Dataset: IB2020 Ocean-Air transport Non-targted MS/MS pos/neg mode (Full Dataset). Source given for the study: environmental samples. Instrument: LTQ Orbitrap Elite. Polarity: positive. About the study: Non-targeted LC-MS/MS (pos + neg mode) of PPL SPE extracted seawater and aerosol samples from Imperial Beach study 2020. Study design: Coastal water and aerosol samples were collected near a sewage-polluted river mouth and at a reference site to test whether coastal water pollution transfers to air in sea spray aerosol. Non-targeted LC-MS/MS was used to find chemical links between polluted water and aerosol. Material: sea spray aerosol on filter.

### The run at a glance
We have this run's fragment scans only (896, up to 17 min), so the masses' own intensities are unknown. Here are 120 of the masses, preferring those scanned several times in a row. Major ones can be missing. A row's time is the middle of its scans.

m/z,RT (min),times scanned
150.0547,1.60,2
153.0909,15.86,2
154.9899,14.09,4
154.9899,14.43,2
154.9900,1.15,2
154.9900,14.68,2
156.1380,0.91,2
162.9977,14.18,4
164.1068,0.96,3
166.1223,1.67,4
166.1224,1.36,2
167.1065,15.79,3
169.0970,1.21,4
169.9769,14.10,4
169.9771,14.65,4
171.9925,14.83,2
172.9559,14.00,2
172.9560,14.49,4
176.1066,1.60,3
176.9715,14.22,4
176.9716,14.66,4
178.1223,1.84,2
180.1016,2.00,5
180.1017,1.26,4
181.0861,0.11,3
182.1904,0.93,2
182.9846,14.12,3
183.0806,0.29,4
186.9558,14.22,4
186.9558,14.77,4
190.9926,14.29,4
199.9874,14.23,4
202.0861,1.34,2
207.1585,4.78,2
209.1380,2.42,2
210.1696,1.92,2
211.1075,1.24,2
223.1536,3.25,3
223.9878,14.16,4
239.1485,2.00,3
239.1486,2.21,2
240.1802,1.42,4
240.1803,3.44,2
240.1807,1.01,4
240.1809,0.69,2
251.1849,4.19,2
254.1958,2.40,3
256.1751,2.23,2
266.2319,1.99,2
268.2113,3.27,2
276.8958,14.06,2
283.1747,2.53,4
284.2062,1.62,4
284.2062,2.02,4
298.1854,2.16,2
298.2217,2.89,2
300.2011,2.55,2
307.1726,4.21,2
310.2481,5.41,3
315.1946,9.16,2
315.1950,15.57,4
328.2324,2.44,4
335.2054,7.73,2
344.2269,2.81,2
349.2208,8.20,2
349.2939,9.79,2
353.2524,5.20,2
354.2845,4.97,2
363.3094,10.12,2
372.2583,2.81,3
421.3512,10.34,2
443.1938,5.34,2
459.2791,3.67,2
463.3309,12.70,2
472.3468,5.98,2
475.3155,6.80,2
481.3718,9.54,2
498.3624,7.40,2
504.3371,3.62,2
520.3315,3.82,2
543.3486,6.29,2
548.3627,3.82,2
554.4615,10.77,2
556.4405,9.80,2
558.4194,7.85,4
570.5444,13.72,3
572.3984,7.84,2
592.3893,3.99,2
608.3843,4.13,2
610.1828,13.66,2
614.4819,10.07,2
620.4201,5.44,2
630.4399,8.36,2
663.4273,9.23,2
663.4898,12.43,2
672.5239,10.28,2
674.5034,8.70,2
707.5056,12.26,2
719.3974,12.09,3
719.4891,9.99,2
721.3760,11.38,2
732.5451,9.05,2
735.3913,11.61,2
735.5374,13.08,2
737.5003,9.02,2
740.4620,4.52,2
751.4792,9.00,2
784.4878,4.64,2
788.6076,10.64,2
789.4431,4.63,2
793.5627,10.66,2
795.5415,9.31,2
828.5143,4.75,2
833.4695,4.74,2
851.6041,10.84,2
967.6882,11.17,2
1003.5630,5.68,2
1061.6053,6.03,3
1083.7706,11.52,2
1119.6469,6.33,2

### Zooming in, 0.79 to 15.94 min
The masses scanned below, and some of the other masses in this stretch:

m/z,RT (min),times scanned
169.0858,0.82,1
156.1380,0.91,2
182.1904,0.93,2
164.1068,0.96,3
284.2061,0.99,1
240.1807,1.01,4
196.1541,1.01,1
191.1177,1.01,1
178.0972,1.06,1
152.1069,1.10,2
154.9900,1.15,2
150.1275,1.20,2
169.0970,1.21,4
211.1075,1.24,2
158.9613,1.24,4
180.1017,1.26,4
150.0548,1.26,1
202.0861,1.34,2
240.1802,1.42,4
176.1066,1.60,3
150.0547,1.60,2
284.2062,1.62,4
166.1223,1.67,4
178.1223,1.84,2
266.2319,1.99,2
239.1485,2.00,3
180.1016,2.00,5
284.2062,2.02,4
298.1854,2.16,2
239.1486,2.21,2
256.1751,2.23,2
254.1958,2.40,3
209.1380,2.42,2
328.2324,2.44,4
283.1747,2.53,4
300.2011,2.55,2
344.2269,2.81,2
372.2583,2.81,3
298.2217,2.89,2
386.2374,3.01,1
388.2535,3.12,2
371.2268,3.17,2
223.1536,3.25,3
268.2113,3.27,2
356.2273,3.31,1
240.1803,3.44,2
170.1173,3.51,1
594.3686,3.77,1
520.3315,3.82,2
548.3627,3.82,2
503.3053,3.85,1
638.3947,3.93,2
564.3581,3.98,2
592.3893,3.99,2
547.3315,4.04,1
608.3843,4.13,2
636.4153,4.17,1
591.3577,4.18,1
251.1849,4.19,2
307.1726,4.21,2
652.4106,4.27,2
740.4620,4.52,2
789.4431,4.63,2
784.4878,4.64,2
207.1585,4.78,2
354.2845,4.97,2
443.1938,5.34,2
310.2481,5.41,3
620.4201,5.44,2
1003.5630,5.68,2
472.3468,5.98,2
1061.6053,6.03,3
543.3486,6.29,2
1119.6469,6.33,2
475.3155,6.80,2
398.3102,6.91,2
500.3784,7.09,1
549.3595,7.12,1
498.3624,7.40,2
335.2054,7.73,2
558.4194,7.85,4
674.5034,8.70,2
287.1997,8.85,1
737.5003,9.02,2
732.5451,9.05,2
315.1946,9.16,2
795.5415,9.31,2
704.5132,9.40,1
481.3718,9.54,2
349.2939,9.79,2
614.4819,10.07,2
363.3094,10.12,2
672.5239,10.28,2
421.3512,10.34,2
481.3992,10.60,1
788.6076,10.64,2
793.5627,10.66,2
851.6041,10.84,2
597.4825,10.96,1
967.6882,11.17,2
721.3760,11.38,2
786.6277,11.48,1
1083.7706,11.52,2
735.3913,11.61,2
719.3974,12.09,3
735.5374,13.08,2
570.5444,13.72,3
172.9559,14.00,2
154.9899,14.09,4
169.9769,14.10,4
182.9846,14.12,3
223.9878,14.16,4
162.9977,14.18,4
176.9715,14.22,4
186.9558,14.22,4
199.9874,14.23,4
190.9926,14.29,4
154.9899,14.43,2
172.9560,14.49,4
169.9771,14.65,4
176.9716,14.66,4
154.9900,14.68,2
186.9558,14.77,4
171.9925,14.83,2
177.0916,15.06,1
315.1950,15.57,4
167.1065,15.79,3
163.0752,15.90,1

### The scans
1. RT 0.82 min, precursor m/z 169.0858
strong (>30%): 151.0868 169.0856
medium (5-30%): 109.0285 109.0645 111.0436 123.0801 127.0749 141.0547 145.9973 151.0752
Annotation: Ion formula C9H13O3+; adduct and structure open. (p = 1.00).
Peak assignments: 109.0285 = C6H5O2+ (loss of C3H8O) | 109.0645 = C7H9O+ (loss of C2H4O2) | 111.0436 = C6H7O2+ (loss of C3H6O) | 123.0801 = C8H11O+ (loss of CH2O2) | 127.0749 = C7H11O2+ (loss of C2H2O) | 141.0547 = C7H9O3+ (loss of C2H4) | 151.0752 = C9H11O2+ (loss of H2O) | 169.0856 = C9H13O3+ precursor

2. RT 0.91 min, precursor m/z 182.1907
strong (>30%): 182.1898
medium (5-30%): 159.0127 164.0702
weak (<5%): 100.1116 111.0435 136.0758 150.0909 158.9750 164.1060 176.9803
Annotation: Ion formula probably C12H24N+.

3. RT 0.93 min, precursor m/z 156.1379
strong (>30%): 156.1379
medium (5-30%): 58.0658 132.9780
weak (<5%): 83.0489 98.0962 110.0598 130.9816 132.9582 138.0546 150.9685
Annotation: Ion formula C9H18NO+; adduct and structure open. This scan alone may not settle the call.

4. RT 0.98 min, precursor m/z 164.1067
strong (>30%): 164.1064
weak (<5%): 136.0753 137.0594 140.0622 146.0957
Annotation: C10H14NO+; most likely C10H13NO as [M+H]+. No structure assigned. (p = 0.70).
Possible structures for C10H13NO [M+H]+ (probability): Methcathinone, CNC(C)C(=O)c1ccccc1, p=17% | not listed, p=83%
Peak assignments: 136.0753 = C8H10NO+ (loss of C2H4) | 146.0957 = C10H12N+ (loss of H2O) | 164.1064 = C10H14NO+ precursor

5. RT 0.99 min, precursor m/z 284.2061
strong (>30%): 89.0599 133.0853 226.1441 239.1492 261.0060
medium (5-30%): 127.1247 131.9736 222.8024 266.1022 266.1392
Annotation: Ion formula C12H30NO6+; adduct and structure open. This scan alone may not settle the call.

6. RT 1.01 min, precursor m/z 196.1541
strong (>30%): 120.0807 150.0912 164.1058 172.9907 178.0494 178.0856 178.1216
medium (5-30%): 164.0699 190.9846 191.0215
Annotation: Formula: undetermined. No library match.

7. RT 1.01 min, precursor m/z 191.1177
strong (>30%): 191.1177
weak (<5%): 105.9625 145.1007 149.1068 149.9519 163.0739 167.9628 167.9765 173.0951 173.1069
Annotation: Ion formula probably C11H15N2O+. The call may need more than this one scan.

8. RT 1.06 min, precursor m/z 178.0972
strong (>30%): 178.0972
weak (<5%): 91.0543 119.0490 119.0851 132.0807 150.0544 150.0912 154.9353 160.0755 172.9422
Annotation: Ion formula C9H12N3O+; adduct and structure open. This scan alone may not settle the call.

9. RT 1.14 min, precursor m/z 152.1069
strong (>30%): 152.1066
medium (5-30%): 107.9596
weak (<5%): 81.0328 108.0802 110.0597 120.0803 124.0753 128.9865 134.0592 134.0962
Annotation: Ion formula C9H14NO+; adduct and structure open. (p = 1.00).
Possible structures for C9H15NO2 [M+H-H2O]+ (probability): 2-(2,3,5,6,7,8-hexahydro-1H-pyrrolizin-1-yl)acetic acid, O=C(O)CC1CCN2CCCC12, p=16% | not listed, p=84%
Peak assignments: 81.0328 = C5H5O+ (loss of C4H9N) | 108.0802 = C7H10N+ (loss of C2H4O) | 110.0597 = C6H8NO+ (loss of C3H6) | 120.0803 = C8H10N+ (loss of CH4O) | 124.0753 = C7H10NO+ (loss of C2H4) | 134.0962 = C9H12N+ (loss of H2O) | 152.1066 = C9H14NO+ precursor

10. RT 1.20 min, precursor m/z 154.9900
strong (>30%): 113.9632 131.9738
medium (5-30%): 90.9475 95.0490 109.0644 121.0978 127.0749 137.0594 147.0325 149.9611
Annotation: Reads as inorganic or metal-containing ion. (p = 0.80)

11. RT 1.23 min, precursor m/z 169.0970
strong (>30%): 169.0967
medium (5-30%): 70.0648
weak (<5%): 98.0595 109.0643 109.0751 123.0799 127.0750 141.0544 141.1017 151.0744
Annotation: C8H13N2O2+; most likely C8H12N2O2 as [M+H]+. No structure assigned. (p = 0.85).
Possible structures for C8H12N2O2 [M+H]+ (probability): Cyclo(-Ala-Pro), CC1N=C(O)C2CCCN2C1=O, p=47% | not listed, p=53%
Peak assignments: 70.0648 = C4H8N+ (loss of C4H5NO2) | 98.0595 = C5H8NO+ (loss of C3H5NO) | 109.0643 = C7H9O+ (loss of CH4N2O) | 109.0751 = C6H9N2+ (loss of C2H4O2) | 127.0750 = C7H11O2+ (loss of CH2N2) | 141.1017 = C7H13N2O+ (loss of CO) | 169.0967 = C8H13N2O2+ precursor

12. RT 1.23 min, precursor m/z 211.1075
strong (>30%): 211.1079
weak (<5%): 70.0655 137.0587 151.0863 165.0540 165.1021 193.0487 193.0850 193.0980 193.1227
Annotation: Ion formula probably C10H15N2O3+.

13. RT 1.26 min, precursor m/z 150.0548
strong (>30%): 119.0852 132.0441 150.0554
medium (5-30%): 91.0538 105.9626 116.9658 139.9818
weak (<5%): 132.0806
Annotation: Precursor loses H2O to 132.0441. Small ions: 91.0538 C7H7+. Often a marker: 91.0538 (benzyl or tropylium); isomers are possible. Formula: undetermined. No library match.

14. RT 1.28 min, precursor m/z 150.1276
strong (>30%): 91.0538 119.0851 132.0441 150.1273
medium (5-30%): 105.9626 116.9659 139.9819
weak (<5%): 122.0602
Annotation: Ion formula C10H16N+; adduct and structure open.

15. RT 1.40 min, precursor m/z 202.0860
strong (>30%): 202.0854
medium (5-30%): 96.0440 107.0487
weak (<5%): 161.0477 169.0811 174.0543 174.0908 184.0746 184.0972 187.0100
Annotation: Ion formula probably C12H12NO2+. (p = 0.83).
Possible structures for C12H11NO2 [M+H]+ (probability): 1-[(4-hydroxyphenyl)methyl]pyrrole-2-carbaldehyde, O=Cc1cccn1Cc1ccc(O)cc1, p=10% | 4-(pyridin-3-yloxymethyl)phenol, Oc1ccc(COc2cccnc2)cc1, p=10% | 1-[(4-hydroxyphenyl)methyl]pyridin-4-one, O=c1ccn(Cc2ccc(O)cc2)cc1, p=3% | not listed, p=77%
Peak assignments: 96.0440 = C5H6NO+ | 107.0487 = C7H7O+ (loss of C5H5NO) | 174.0543 = C10H8NO2+ (loss of C2H4) | 174.0908 = C11H12NO+ (loss of CO) | 184.0746 = C12H10NO+ (loss of H2O) | 202.0854 = C12H12NO2+ precursor

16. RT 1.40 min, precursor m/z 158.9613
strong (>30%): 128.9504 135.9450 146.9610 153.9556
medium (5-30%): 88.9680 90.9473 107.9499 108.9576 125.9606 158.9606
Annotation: Reads as inorganic or metal-containing ion. (p = 0.80)

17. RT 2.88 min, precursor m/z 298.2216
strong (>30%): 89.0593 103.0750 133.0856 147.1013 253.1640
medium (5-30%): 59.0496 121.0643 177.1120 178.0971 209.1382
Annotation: C13H32NO6+; most likely C13H28O6 as [M+NH4]+. No structure assigned. (p = 0.90).
Peak assignments: 59.0496 = C3H7O+ | 89.0593 = C4H9O2+ | 103.0750 = C5H11O2+ | 121.0643 = C8H9O+ | 133.0856 = C6H13O3+ | 147.1013 = C7H15O3+ | 209.1382 = C9H21O5+ (loss of C4H11NO) | 253.1640 = C11H25O6+ (loss of C2H7N)

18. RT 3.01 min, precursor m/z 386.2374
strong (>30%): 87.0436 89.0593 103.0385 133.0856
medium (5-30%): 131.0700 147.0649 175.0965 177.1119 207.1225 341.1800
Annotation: C16H36NO9+; most likely C16H32O9 as [M+NH4]+. No structure assigned. (p = 0.96).
Possible structures for C16H32O9 [M+NH4]+ (probability): CCOC(=O)COCCOCCOCCOCCOCCOCCO, p=14% | not listed, p=86%
Peak assignments: 87.0436 = C4H7O2+ | 89.0593 = C4H9O2+ | 103.0385 = C4H7O3+ | 131.0700 = C6H11O3+ | 133.0856 = C6H13O3+ | 147.0649 = C6H11O4+ | 175.0965 = C8H15O4+ | 177.1119 = C8H17O4+ | 207.1225 = C9H19O5+ | 341.1800 = C14H29O9+ (loss of C2H7N)

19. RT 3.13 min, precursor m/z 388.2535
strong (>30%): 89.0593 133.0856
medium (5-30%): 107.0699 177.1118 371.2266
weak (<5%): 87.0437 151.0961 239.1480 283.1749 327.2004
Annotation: Octaethylene glycol, OCCOCCOCCOCCOCCOCCOCCOCCO; C16H34O9, [M+NH4]+. No standard was run. (p = 0.90).
Possible structures for C16H34O9 [M+NH4]+ (probability): Octaethylene glycol, OCCOCCOCCOCCOCCOCCOCCOCCO, p=90% | not listed, p=10%
Peak assignments: 89.0593 = C4H9O2+ | 107.0699 = C4H11O3+ | 133.0856 = C6H13O3+ | 177.1118 = C8H17O4+ | 327.2004 = C14H31O8+ (loss of C2H7NO) | 371.2266 = C16H35O9+ (loss of NH3)

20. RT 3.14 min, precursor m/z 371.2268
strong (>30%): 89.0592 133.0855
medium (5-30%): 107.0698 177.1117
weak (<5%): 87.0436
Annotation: Comes out with scan 19, and the two masses fit one molecule, C16H34O9, as [M+NH4]+ there and [M+H]+ here. That would make the ion C16H35O9+.
Peak assignments: 89.0592 = C4H9O2+ | 107.0698 = C4H11O3+ | 133.0855 = C6H13O3+ | 177.1117 = C8H17O4+

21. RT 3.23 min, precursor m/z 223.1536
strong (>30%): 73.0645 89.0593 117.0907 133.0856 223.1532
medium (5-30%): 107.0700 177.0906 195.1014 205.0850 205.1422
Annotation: Ion formula C10H23O5+; adduct and structure open. (p = 1.00).
Peak assignments: 73.0645 = C4H9O+ | 89.0593 = C4H9O2+ | 107.0700 = C4H11O3+ | 117.0907 = C6H13O2+ | 133.0856 = C6H13O3+ (loss of C4H10O2) | 205.1422 = C10H21O4+ (loss of H2O) | 223.1532 = C10H23O5+ precursor

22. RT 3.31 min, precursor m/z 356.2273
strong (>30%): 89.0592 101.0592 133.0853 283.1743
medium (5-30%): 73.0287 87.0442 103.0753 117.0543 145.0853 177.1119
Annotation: C15H34NO8+; most likely C15H30O8 as [M+NH4]+. No structure assigned. (p = 0.94). Class: Organooxygen compounds.
Possible structures for C15H30O8 [M+NH4]+ (probability): OCCOCCOCCOCCOCCOCCOCC1CO1, p=12% | O=CCCOCCOCCOCCOCCOCCOCCO (in silico), p=6% | CC(=O)COCCOCCOCCOCCOCCOCCO (in silico), p=4% | not listed, p=78%
Peak assignments: 73.0287 = C3H5O2+ | 87.0442 = C4H7O2+ | 89.0592 = C4H9O2+ | 101.0592 = C5H9O2+ | 103.0753 = C5H11O2+ | 117.0543 = C5H9O3+ | 133.0853 = C6H13O3+ | 145.0853 = C7H13O3+ | 177.1119 = C8H17O4+ | 283.1743 = C12H27O7+ (loss of C3H7NO)

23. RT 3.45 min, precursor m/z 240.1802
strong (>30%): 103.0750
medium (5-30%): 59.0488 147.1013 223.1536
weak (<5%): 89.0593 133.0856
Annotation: Tetraglyme, COCCOCCOCCOCCOC; C10H22O5, [M+NH4]+. No standard was run. (p = 0.98). Class: Organooxygen compounds.
Possible structures for C10H22O5 [M+NH4]+ (probability): Tetraglyme, COCCOCCOCCOCCOC, p=98% | not listed, p=2%
Peak assignments: 59.0488 = C3H7O+ | 103.0750 = C5H11O2+ | 147.1013 = C7H15O3+ | 223.1536 = C10H23O5+ (loss of NH3)

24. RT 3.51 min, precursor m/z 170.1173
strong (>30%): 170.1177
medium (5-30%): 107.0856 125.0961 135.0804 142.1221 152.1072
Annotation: Ion formula C9H16NO2+; adduct and structure open. (p = 1.00).
Peak assignments: 107.0856 = C8H11+ (loss of CH5NO2) | 125.0961 = C8H13O+ (loss of CH3NO) | 135.0804 = C9H11O+ (loss of H2O + NH3) | 142.1221 = C8H16NO+ (loss of CO) | 152.1072 = C9H14NO+ (loss of H2O) | 170.1177 = C9H16NO2+ precursor

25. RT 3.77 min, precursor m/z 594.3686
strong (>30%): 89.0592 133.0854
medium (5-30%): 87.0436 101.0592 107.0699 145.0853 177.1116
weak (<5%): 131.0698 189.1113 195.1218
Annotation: C25H56NO14+; most likely C25H52O14 as [M+NH4]+. No structure assigned. (p = 0.97). Class: Glycerolipids.
Possible structures for C25H52O14 [M+NH4]+ (probability): OCCOCCOCCOCCOCCOCCOCC(O)COCCOCCOCCOCCOCCO (in silico), p=7% | OCCOCCOCCOCCOCCOCCOCCOCCOCCOCCOCCOCC(O)CO (in silico), p=5% | COC(O)COCCOCCOCCOCCOCCOCCOCCOCCOCCOCCOCCO, p=4% | OCCOCCOCCOCCOCCOCCOCCOCC(O)COCCOCCOCCOCCO (in silico), p=3% | not listed, p=81%
Peak assignments: 87.0436 = C4H7O2+ | 89.0592 = C4H9O2+ | 101.0592 = C5H9O2+ | 107.0699 = C4H11O3+ | 131.0698 = C6H11O3+ | 133.0854 = C6H13O3+ | 145.0853 = C7H13O3+ | 177.1116 = C8H17O4+

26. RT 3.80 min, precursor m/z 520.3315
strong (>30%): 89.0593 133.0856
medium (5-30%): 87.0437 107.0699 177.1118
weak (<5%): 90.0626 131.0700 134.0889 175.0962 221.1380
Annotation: [M+NH4]+ of undecaethylene glycol (C22H46O12); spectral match. OCCOCCOCCOCCOCCOCCOCCOCCOCCOCCOCCO. Compound class: Organooxygen compounds.
Peak assignments: 87.0437 = C4H7O2+ | 89.0593 = C4H9O2+ | 131.0700 = C6H11O3+ | 133.0856 = C6H13O3+ | 175.0962 = C8H15O4+ | 177.1118 = C8H17O4+ | 221.1380 = C10H21O5+

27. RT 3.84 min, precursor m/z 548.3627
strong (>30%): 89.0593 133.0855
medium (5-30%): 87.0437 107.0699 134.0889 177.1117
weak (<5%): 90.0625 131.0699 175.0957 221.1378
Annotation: C24H54NO12+; most likely C24H50O12 as [M+NH4]+. No structure assigned. (p = 0.95). Class: Organooxygen compounds.
Possible structures for C24H50O12 [M+NH4]+ (probability): CCOCCOCCOCCOCCOCCOCCOCCOCCOCCOCCOCCO (in silico), p=13% | not listed, p=87%
Peak assignments: 87.0437 = C4H7O2+ | 89.0593 = C4H9O2+ | 107.0699 = C4H11O3+ | 131.0699 = C6H11O3+ | 133.0855 = C6H13O3+ | 177.1117 = C8H17O4+

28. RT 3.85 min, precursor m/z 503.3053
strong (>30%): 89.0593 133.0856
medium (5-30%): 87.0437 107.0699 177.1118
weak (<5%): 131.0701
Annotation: Comes out with scan 26, and together they fit one molecule, C22H46O12, as [M+NH4]+ there and [M+H]+ here. undecaethylene glycol, C22H46O12, [M+H]+, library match (level 2). SMILES OCCOCCOCCOCCOCCOCCOCCOCCOCCOCCOCCO.
Peak assignments: 87.0437 = C4H7O2+ | 89.0593 = C4H9O2+ | 107.0699 = C4H11O3+ | 131.0701 = C6H11O3+ | 133.0856 = C6H13O3+ | 177.1118 = C8H17O4+

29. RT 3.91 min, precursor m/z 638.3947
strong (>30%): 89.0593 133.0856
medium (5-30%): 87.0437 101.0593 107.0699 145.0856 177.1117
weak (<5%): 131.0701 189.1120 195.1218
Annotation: C27H60NO15+; most likely C27H56O15 as [M+NH4]+. No structure assigned. (p = 0.96).
Possible structures for C27H56O15 [M+NH4]+ (probability): OCCOCCOCCOCCOCCOCCOCCOCCOCCOCCOCCOCOCCOCCO, p=11% | OCCOCCOCCOCCOCCOCCOCC(O)COCCOCCOCCOCCOCCOCCO (in silico), p=10% | not listed, p=79%
Peak assignments: 87.0437 = C4H7O2+ | 89.0593 = C4H9O2+ | 101.0593 = C5H9O2+ | 107.0699 = C4H11O3+ | 133.0856 = C6H13O3+ | 145.0856 = C7H13O3+ | 177.1117 = C8H17O4+

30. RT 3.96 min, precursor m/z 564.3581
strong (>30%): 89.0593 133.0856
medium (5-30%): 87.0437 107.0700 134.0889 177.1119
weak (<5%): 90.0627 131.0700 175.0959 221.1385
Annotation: Level 3: C24H50O13 | [M+NH4]+ | dodecaethylene glycol or isomer | OCCOCCOCCOCCOCCOCCOCCOCCOCCOCCOCCOCCO.
Peak assignments: 87.0437 = C4H7O2+ | 89.0593 = C4H9O2+ | 131.0700 = C6H11O3+ | 133.0856 = C6H13O3+ | 175.0959 = C8H15O4+ | 177.1119 = C8H17O4+ | 221.1385 = C10H21O5+

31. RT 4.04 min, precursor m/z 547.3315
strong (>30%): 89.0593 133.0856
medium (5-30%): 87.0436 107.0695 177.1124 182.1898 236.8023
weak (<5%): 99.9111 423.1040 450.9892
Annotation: Elutes with scan 30, and the two masses fit one molecule, C24H50O13, as [M+NH4]+ there and [M+H]+ here. Likely dodecaethylene glycol, OCCOCCOCCOCCOCCOCCOCCOCCOCCOCCOCCOCCO (C24H50O13, [M+H]+). (p = 0.82). Class: Organooxygen compounds.
Possible structures for C24H50O13 [M+H]+ (probability): dodecaethylene glycol, OCCOCCOCCOCCOCCOCCOCCOCCOCCOCCOCCOCCO, p=82% | not listed, p=18%
Peak assignments: 87.0436 = C4H7O2+ | 89.0593 = C4H9O2+ | 107.0695 = C4H11O3+ | 133.0856 = C6H13O3+ | 177.1124 = C8H17O4+

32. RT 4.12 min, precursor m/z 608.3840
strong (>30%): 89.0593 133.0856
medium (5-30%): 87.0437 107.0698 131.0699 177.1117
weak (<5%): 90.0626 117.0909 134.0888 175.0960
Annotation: Formula C26H54O14, ion [M+NH4]+. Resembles HO-PEG13-OH (OCCOCCOCCOCCOCCOCCOCCOCCOCCOCCOCCOCCOCCO) but not peak for peak; possibly an isomer.
Peak assignments: 87.0437 = C4H7O2+ | 89.0593 = C4H9O2+ | 117.0909 = C6H13O2+ | 133.0856 = C6H13O3+ | 177.1117 = C8H17O4+

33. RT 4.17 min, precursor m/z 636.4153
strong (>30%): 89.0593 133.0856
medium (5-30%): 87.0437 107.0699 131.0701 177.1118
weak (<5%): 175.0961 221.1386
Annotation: C28H62NO14+; most likely C28H58O14 as [M+NH4]+. No structure assigned. (p = 0.94).
Possible structures for C28H58O14 [M+NH4]+ (probability): CCOCCOCCOCCOCCOCCOCCOCCOCCOCCOCCOCCOCCOCCO, p=19% | OCCOCCOCCOCCOCCOCCOCCCCOCCOCCOCCOCCOCCOCCO (in silico), p=13% | not listed, p=68%
Peak assignments: 87.0437 = C4H7O2+ | 89.0593 = C4H9O2+ | 107.0699 = C4H11O3+ | 131.0701 = C6H11O3+ | 133.0856 = C6H13O3+ | 177.1118 = C8H17O4+

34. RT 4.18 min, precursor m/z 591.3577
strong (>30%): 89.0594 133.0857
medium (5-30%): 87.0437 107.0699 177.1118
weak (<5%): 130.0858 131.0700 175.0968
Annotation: Elutes with scan 32, and together they fit one molecule, C26H54O14, as [M+NH4]+ there and [M+H]+ here. C26H54O14, seen as [M+H]+. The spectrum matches HO-PEG13-OH, OCCOCCOCCOCCOCCOCCOCCOCCOCCOCCOCCOCCOCCO (MSI level 2).
Peak assignments: 87.0437 = C4H7O2+ | 89.0594 = C4H9O2+ | 131.0700 = C6H11O3+ | 133.0857 = C6H13O3+ | 175.0968 = C8H15O4+ | 177.1118 = C8H17O4+

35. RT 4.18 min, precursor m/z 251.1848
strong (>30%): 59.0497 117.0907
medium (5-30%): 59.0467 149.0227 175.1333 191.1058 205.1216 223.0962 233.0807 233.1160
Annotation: C12H27O5+; most likely C12H26O5 as [M+H]+. No structure assigned. (p = 0.93).
Possible structures for C12H26O5 [M+H]+ (probability): Tetrapropylene glycol, CC(O)COC(C)COC(C)COC(C)CO, p=20% | CC(O)COCC(C)OC(C)COCC(C)O, p=5% | CC(O)COC(C)COCC(C)OCC(C)O, p=4% | 1-[2-[2-(2-hydroxypropoxy)propoxy]propoxy]propan-2-ol, CC(O)COCC(C)OCC(C)OCC(C)O, p=4% | not listed, p=67%
Peak assignments: 59.0497 = C3H7O+ | 117.0907 = C6H13O2+ | 175.1333 = C9H19O3+ (loss of C3H8O2)

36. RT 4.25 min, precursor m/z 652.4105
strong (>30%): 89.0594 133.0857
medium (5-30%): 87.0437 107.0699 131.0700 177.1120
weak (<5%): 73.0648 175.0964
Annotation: [M+NH4]+ of C28H58O15. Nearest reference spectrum HO-PEG14-OH, OCCOCCOCCOCCOCCOCCOCCOCCOCCOCCOCCOCCOCCOCCO; the fit is partial, so an isomer is as likely.
Peak assignments: 73.0648 = C4H9O+ | 87.0437 = C4H7O2+ | 89.0594 = C4H9O2+ | 131.0700 = C6H11O3+ | 133.0857 = C6H13O3+ | 175.0964 = C8H15O4+ | 177.1120 = C8H17O4+

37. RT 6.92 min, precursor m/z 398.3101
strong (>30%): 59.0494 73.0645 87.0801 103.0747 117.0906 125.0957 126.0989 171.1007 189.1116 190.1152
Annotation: C19H44NO7+; most likely C19H40O7 as [M+NH4]+. No structure assigned. (p = 0.86). Class: Organooxygen compounds. This scan alone may not settle the call.
Peak assignments: 59.0494 = C3H7O+ | 73.0645 = C4H9O+ | 87.0801 = C5H11O+ | 103.0747 = C5H11O2+ | 117.0906 = C6H13O2+ | 125.0957 = C8H13O+ | 171.1007 = C9H15O3+ | 189.1116 = C9H17O4+

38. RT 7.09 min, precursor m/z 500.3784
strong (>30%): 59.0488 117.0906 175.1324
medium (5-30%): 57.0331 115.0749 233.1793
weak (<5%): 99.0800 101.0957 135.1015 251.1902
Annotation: Likely PPG (8), CC(O)COC(C)COC(C)COC(C)COC(C)COC(C)COC(C)COC(C)CO (C24H50O9, [M+NH4]+). (p = 0.71). Class: Organooxygen compounds.
Possible structures for C24H50O9 [M+NH4]+ (probability): PPG (8), CC(O)COC(C)COC(C)COC(C)COC(C)COC(C)COC(C)COC(C)CO, p=71% | CC(O)COC(C)COC(C)COC(C)COCC(C)OCC(C)OCC(C)OCC(C)O, p=6% | not listed, p=23%
Peak assignments: 57.0331 = C3H5O+ | 59.0488 = C3H7O+ | 99.0800 = C6H11O+ | 115.0749 = C6H11O2+ | 117.0906 = C6H13O2+ | 175.1324 = C9H19O3+

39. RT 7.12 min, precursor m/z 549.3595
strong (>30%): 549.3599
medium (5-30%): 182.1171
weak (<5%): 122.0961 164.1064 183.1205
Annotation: Ion formula C26H54NaO10+; adduct and structure open. This ion alone may not settle the call.

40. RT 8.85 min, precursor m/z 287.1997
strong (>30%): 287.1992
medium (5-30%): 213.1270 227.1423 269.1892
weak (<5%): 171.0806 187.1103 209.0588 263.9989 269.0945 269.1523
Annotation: C19H27O2+; most likely C19H26O2 as [M+H]+. No structure assigned. (p = 0.89).
Possible structures for C19H26O2 [M+H]+ (probability): 19-Nor-4-hydroxyabieta-8,11,13-trien-7-one, CC(C)c1ccc2c(c1)C(=O)CC1C(C)(O)CCCC21C, p=40% | 1,12-dihydroxy-20-norabieta-5(10),8,11,13-tetraene, CC(C)c1cc2c(cc1O)C1=C(CC2)C(C)(C)CCC1O, p=10% | COc1cc2c(cc1C(C)C)C=C1C(C)(O)CCCC12C, p=6% | not listed, p=44%
Peak assignments: 171.0806 = C12H11O+ | 187.1103 = C13H15O+ | 213.1270 = C15H17O+ (loss of C4H10O) | 227.1423 = C16H19O+ (loss of C3H8O) | 269.1892 = C19H25O+ (loss of H2O) | 287.1992 = C19H27O2+ precursor

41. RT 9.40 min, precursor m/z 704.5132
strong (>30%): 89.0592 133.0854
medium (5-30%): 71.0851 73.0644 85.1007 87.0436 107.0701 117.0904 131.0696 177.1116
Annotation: Tentatively CCCCCCCCCCOCCOCCOCCOCCOCCOCCOCCOCCOCCOCCOCCOCCO or a related isomer (C34H70O13, [M+NH4]+). (p = 0.52). Class: Organooxygen compounds.
Peak assignments: 71.0851 = C5H11+ | 73.0644 = C4H9O+ | 85.1007 = C6H13+ | 87.0436 = C4H7O2+ | 89.0592 = C4H9O2+ | 107.0701 = C4H11O3+ | 117.0904 = C6H13O2+ | 131.0696 = C6H11O3+ | 133.0854 = C6H13O3+ | 177.1116 = C8H17O4+

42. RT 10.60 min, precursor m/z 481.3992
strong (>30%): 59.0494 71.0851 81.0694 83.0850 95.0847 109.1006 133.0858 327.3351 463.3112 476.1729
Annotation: Small ions: 133.0858 C6H13O3+, 109.1006 C8H13+, 95.0847 C7H11+, 83.0850 C6H11+, 81.0694 C6H9+, 71.0851 C5H11+, 59.0494 C3H7O+. Often a marker: 133.0858 (polyethylene glycol unit); isomers are possible. Formula: undetermined. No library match.

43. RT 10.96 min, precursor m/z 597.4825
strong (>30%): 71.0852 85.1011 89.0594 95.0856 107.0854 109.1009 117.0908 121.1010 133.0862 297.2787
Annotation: Small ions: 121.1010 C9H13+, 117.0908 C6H13O2+, 109.1009 C8H13+, 107.0854 C8H11+, 95.0856 C7H11+, 89.0594 C4H9O2+, 85.1011 C6H13+, 71.0852 C5H11+. Often a marker: 89.0594 (polyethylene glycol unit); isomers are possible. Formula: undetermined. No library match.

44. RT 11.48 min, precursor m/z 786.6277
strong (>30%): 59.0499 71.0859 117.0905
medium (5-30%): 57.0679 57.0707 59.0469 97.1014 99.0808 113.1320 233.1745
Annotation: Small ions: 117.0905 C6H13O2+, 113.1320 C8H17+, 97.1014 C7H13+. Formula: undetermined. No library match.

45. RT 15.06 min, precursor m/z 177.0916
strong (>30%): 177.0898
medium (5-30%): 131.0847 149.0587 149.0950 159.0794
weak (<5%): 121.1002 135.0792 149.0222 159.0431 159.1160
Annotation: Small ions: 131.0847 C10H11+, 121.1002 C9H13+. Formula: undetermined. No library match.

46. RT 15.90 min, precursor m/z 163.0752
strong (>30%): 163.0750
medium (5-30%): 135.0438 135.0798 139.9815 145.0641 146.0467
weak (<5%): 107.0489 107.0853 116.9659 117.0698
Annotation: Ion formula C10H11O2+; adduct and structure open. (p = 1.00).
Peak assignments: 107.0489 = C7H7O+ (loss of C3H4O) | 107.0853 = C8H11+ (loss of C2O2) | 117.0698 = C9H9+ (loss of CH2O2) | 135.0438 = C8H7O2+ (loss of C2H4) | 135.0798 = C9H11O+ (loss of CO) | 145.0641 = C10H9O+ (loss of H2O) | 163.0750 = C10H11O2+ precursor

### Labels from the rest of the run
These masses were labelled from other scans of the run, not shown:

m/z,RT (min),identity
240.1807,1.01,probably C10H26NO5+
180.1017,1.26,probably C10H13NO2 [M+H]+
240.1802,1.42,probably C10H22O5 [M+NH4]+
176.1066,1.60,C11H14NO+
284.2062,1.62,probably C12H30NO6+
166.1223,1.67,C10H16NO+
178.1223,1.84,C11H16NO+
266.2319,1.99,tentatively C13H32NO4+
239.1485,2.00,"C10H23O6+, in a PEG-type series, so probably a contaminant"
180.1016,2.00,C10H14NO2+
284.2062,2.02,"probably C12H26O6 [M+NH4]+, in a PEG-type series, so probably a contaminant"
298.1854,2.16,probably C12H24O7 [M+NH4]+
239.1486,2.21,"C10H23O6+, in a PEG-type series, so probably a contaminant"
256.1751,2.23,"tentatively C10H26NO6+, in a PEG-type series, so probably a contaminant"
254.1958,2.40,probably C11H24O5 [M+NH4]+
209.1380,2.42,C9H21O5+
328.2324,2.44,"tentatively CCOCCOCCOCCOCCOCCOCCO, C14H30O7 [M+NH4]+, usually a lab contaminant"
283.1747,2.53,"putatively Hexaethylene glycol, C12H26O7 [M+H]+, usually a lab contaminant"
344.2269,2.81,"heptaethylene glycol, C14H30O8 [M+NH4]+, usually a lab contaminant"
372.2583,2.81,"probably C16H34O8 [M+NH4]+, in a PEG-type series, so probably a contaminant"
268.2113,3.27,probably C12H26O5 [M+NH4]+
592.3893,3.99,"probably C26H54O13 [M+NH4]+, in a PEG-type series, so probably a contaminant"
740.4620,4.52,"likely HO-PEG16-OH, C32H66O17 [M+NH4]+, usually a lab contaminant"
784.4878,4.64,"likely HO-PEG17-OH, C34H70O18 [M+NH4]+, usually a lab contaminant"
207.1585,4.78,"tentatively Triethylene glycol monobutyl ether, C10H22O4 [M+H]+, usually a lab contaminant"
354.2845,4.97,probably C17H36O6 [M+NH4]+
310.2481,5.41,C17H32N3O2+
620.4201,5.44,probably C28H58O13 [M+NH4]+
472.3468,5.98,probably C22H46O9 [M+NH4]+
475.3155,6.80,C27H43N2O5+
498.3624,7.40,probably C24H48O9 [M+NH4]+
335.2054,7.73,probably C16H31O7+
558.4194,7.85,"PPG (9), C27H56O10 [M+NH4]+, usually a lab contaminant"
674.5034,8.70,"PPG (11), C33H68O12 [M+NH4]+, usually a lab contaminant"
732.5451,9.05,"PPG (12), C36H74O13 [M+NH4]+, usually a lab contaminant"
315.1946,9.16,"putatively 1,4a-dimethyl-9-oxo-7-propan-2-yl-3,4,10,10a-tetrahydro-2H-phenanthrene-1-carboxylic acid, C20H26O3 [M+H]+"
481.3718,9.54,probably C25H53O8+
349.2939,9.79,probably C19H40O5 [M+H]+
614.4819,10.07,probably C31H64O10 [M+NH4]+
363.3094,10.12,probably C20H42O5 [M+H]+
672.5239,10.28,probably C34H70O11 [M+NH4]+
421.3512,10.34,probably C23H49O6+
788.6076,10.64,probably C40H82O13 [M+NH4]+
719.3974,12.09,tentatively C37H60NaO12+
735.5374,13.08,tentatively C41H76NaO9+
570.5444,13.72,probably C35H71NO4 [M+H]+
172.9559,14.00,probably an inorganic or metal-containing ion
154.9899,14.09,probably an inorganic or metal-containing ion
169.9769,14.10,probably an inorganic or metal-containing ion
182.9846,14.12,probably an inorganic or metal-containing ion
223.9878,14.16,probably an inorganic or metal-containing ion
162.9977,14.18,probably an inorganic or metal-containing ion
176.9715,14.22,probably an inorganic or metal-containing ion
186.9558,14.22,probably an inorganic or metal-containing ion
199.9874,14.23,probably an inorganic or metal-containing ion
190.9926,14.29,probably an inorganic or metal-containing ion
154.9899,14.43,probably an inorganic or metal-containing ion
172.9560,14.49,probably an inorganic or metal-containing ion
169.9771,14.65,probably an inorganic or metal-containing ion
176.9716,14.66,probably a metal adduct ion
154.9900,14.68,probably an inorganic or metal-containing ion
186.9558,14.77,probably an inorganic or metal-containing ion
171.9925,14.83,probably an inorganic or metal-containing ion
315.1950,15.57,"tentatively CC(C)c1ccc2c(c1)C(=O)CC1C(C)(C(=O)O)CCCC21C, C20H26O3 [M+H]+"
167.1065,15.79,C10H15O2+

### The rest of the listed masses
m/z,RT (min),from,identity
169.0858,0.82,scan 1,C9H13O3+
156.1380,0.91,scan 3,probably C9H18NO+
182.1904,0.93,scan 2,tentatively C12H24N+
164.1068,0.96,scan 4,probably C10H13NO [M+H]+
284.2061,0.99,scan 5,probably C12H30NO6+
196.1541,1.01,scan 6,unlabelled
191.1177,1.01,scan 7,tentatively C11H15N2O+
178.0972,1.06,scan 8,probably C9H12N3O+
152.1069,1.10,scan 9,C9H14NO+
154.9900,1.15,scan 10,probably an inorganic or metal-containing ion
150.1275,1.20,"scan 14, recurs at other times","probably C10H16N+ (perhaps background, or a peak's tail)"
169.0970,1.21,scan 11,probably C8H12N2O2 [M+H]+
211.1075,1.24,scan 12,tentatively C10H15N2O3+
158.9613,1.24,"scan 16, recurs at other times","probably an inorganic or metal-containing ion (perhaps background, or a peak's tail)"
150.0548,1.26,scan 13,unlabelled
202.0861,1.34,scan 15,tentatively C12H12NO2+
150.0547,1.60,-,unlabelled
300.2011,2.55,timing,"probably [M+NH4]+ of the molecule that gives 283.1747 (putatively Hexaethylene glycol), usually a lab contaminant"
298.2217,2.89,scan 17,probably C13H28O6 [M+NH4]+
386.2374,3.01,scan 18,probably C16H32O9 [M+NH4]+
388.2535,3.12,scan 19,"Octaethylene glycol, C16H34O9 [M+NH4]+, usually a lab contaminant"
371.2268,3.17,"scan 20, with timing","probably [M+H]+ of the molecule that gives 388.2535 (Octaethylene glycol), usually a lab contaminant"
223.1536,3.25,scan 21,C10H23O5+
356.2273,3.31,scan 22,probably C15H30O8 [M+NH4]+
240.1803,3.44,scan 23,"Tetraglyme, C10H22O5 [M+NH4]+, usually a lab contaminant"
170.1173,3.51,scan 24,C9H16NO2+
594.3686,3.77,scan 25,probably C25H52O14 [M+NH4]+
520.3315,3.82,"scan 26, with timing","probably [M+NH4]+ of the molecule that gives 503.3053 (putatively undecaethylene glycol), usually a lab contaminant"
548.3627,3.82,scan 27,"probably C24H50O12 [M+NH4]+, in a PEG-type series, so probably a contaminant"
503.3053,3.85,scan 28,"putatively undecaethylene glycol, C22H46O12 [M+H]+, usually a lab contaminant"
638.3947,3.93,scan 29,probably C27H56O15 [M+NH4]+
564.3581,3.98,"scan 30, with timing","probably [M+NH4]+ of the molecule that gives 547.3315 (likely dodecaethylene glycol), usually a lab contaminant"
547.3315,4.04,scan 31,"likely dodecaethylene glycol, C24H50O13 [M+H]+, usually a lab contaminant"
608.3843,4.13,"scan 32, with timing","probably [M+NH4]+ of the molecule that gives 591.3577 (putatively HO-PEG13-OH), usually a lab contaminant"
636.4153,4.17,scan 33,"probably C28H58O14 [M+NH4]+, in a PEG-type series, so probably a contaminant"
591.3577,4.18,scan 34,"putatively HO-PEG13-OH, C26H54O14 [M+H]+, usually a lab contaminant"
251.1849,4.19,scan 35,probably C12H26O5 [M+H]+
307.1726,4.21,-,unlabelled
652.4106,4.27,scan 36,"tentatively HO-PEG14-OH or an isomer, C28H58O15 [M+NH4]+, usually a lab contaminant"
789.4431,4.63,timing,"probably [M+Na]+ of the molecule that gives 784.4878 (likely HO-PEG17-OH), usually a lab contaminant"
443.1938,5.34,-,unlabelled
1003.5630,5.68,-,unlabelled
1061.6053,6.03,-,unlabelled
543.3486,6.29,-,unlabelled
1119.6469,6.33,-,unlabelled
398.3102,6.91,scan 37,probably C19H40O7 [M+NH4]+
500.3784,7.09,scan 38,"likely PPG (8), C24H50O9 [M+NH4]+, usually a lab contaminant"
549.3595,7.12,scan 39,probably C26H54NaO10+
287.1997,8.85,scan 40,probably C19H26O2 [M+H]+
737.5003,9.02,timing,"probably [M+Na]+ of the molecule that gives 732.5451 (PPG (12)), usually a lab contaminant"
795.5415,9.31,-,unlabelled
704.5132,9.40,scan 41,"tentatively CCCCCCCCCCOCCOCCOCCOCCOCCOCCOCCOCCOCCOCCOCCOCCO or an isomer, C34H70O13 [M+NH4]+, usually a lab contaminant"
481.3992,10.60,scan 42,unlabelled
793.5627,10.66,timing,probably [M+Na]+ of the molecule that gives 788.6076 (C40H82O13)
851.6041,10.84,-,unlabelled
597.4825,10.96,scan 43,unlabelled
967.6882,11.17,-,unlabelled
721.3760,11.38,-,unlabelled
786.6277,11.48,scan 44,unlabelled
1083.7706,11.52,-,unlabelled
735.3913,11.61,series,"likely an ethoxylated polymer, in a series with steps of C2H4O"
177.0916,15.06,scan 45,unlabelled
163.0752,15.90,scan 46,C10H11O2+

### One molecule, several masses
- At 2.53 min, 2 masses probably come from one molecule, putatively Hexaethylene glycol (C12H26O7), usually a lab contaminant: 283.1747 [M+H]+ and 300.2011 [M+NH4]+.
- At 3.12 min, 2 masses probably come from one molecule, Octaethylene glycol (C16H34O9), usually a lab contaminant: 388.2535 [M+NH4]+ and 371.2268 [M+H]+.
- At 3.85 min, 2 masses probably come from one molecule, putatively undecaethylene glycol (C22H46O12), usually a lab contaminant: 503.3053 [M+H]+ and 520.3315 [M+NH4]+.
- At 4.04 min, 2 masses probably come from one molecule, likely dodecaethylene glycol (C24H50O13), usually a lab contaminant: 547.3315 [M+H]+ and 564.3581 [M+NH4]+.
- At 4.18 min, 2 masses probably come from one molecule, putatively HO-PEG13-OH (C26H54O14), usually a lab contaminant: 591.3577 [M+H]+ and 608.3843 [M+NH4]+.
- At 4.64 min, 2 masses probably come from one molecule, likely HO-PEG17-OH (C34H70O18), usually a lab contaminant: 784.4878 [M+NH4]+ and 789.4431 [M+Na]+.
- At 9.05 min, 2 masses probably come from one molecule, PPG (12) (C36H74O13), usually a lab contaminant: 732.5451 [M+NH4]+ and 737.5003 [M+Na]+.
- At 10.64 min, 2 masses probably come from one molecule, C40H82O13: 788.6076 [M+NH4]+ and 793.5627 [M+Na]+.